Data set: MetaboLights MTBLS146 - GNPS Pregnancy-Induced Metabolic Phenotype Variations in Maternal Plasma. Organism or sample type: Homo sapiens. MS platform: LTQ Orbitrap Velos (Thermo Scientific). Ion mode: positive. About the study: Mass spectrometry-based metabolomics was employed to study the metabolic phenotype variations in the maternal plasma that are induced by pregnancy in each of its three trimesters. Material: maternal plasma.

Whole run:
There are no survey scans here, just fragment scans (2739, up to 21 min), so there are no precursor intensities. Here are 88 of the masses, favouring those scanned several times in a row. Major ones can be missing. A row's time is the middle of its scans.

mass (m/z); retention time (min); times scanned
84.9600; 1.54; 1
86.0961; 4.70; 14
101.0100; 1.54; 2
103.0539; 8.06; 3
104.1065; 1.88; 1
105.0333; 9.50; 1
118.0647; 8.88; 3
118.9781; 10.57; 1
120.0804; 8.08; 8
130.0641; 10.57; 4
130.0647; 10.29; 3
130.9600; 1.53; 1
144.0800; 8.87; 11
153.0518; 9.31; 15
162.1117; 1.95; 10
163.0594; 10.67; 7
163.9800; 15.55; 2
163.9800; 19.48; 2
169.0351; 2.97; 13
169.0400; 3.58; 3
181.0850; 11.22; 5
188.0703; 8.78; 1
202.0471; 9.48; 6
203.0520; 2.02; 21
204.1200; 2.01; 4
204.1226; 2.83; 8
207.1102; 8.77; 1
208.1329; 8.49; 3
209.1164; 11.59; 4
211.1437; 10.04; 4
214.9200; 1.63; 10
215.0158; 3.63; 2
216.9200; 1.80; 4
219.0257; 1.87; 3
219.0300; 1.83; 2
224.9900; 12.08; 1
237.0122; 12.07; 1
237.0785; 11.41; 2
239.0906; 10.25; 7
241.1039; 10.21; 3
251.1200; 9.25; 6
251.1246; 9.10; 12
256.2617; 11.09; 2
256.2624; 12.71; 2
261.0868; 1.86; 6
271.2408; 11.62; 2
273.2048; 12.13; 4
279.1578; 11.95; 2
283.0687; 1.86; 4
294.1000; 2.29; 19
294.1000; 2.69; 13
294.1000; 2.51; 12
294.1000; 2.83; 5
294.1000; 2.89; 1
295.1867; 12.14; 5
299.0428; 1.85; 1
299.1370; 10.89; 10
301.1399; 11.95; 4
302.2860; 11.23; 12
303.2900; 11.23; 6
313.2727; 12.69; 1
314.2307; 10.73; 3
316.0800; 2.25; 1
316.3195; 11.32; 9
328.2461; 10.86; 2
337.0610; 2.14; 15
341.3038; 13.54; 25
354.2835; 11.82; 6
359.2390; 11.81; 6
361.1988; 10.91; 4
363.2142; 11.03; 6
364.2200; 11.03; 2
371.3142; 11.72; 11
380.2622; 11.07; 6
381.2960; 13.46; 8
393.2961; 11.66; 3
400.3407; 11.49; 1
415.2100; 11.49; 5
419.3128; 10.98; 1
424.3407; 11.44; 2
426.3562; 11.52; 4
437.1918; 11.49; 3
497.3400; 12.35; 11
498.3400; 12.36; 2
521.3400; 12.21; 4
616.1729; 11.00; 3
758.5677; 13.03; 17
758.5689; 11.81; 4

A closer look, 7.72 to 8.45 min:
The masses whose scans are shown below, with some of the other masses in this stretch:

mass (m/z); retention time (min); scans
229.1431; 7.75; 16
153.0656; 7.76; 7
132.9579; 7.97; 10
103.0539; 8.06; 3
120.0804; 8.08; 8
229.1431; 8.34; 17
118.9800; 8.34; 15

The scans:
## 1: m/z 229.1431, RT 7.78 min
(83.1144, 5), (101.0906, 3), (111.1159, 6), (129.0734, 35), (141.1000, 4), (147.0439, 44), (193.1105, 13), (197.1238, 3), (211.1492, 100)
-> Composition C12H21O4+; not identified further. A better scan would help confirm this. Much of the strong signal is not assigned to this ion.

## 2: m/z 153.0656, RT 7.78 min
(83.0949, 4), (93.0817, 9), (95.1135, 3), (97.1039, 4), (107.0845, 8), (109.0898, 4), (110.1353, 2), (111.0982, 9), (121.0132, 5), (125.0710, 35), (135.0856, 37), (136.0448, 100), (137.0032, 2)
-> C7H9N2O2+; most likely C7H8N2O2 as [M+H]+. No structure assigned. Much of the strong signal is not assigned to this ion.

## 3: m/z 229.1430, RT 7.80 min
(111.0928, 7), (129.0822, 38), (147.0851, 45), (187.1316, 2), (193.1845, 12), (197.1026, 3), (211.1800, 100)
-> Ion formula probably C12H21O4+. A better scan would help confirm this. Much of the strong signal is not assigned to this ion.

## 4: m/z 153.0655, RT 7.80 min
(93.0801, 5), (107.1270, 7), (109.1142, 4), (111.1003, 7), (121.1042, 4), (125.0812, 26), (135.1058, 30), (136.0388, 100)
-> Tentatively N1-Methyl-4-pyridone-3-carboxamide, Cn1ccc(=O)c(C(N)=O)c1 or a related isomer (C7H8N2O2, [M+H]+). Confidence 0.61.
Structure candidates for C7H8N2O2 [M+H]+, most likely first:
- N1-Methyl-4-pyridone-3-carboxamide, Cn1ccc(=O)c(C(N)=O)c1, p=0.44
- none of these, p=0.56
Peak formulas, by exact mass:
- 136.0388 = C7H6NO2+

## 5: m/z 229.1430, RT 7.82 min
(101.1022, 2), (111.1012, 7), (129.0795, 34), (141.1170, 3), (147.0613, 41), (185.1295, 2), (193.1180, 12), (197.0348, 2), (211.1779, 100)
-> Ion formula probably C12H21O4+. A better scan would help confirm this. Much of the strong signal is not assigned to this ion.

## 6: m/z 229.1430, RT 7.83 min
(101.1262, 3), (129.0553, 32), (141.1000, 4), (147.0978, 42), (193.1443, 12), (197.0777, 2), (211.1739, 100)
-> Ion formula probably C12H21O4+. A better scan would help confirm this. Much of the strong signal is not assigned to this ion.

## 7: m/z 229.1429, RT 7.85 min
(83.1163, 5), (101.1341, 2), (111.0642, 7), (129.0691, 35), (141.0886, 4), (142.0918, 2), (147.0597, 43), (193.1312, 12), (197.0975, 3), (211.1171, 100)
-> Composition C12H21O4+; not identified further. A better scan would help confirm this. Much of the strong signal is not assigned to this ion.

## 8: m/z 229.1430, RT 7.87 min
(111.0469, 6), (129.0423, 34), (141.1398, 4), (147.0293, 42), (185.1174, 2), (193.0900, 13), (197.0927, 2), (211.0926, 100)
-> Ion formula probably C12H21O4+. A better scan would help confirm this. Much of the strong signal is not assigned to this ion.

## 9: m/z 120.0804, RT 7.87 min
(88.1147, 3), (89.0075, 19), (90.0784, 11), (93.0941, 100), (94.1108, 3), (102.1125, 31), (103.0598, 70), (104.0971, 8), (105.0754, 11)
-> Ion formula probably C8H10N+. A better scan would help confirm this. Much of the strong signal is not assigned to this ion.

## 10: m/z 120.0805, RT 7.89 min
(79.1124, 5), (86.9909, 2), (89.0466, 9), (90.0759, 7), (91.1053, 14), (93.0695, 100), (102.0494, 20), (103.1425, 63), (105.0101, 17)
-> Ion formula probably C8H10N+. Much of the strong signal is not assigned to this ion.

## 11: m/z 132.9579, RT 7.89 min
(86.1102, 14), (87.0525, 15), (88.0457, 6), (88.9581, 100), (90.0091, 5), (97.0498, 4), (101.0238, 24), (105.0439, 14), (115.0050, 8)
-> Reads as inorganic or metal-containing ion. A better scan would help confirm this. Confidence 0.67.

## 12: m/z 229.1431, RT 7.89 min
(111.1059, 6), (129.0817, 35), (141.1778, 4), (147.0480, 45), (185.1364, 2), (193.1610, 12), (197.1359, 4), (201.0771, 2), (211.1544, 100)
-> Ion formula probably C12H21O4+. A better scan would help confirm this. Much of the strong signal is not assigned to this ion.

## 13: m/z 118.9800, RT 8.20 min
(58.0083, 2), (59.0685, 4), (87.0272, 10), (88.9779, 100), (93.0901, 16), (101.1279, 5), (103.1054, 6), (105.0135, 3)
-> Reads as inorganic or metal-containing ion. A better scan would help confirm this. Confidence 0.77.

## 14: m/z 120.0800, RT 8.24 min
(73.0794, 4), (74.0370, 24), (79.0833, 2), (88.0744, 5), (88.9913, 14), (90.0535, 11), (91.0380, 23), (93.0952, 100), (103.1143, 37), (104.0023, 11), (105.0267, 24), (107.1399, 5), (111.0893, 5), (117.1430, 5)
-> Ion formula probably C8H10N+. A better scan would help confirm this. Much of the strong signal is not assigned to this ion.

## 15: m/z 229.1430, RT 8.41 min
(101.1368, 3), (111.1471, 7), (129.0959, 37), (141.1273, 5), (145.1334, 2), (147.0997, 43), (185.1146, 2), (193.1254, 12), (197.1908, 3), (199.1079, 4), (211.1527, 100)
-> Ion formula probably C12H21O4+. A better scan would help confirm this. Much of the strong signal is not assigned to this ion.

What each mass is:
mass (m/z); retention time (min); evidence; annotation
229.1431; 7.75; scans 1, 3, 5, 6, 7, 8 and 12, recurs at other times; probably C12H21O4+ (the spectrum may be mixed) (perhaps background, or a peak's tail)
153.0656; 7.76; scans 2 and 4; tentatively N1-Methyl-4-pyridone-3-carboxamide or an isomer, C7H8N2O2 [M+H]+
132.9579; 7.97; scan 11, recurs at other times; probably an inorganic or metal-containing ion (perhaps background, or a peak's tail)
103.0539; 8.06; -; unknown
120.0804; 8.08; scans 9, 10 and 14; tentatively C8H10N+ (the spectrum may be mixed)
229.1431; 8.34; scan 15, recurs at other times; tentatively C12H21O4+ (the spectrum may be mixed) (perhaps background, or a peak's tail)
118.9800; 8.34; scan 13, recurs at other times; probably an inorganic or metal-containing ion (perhaps background, or a peak's tail)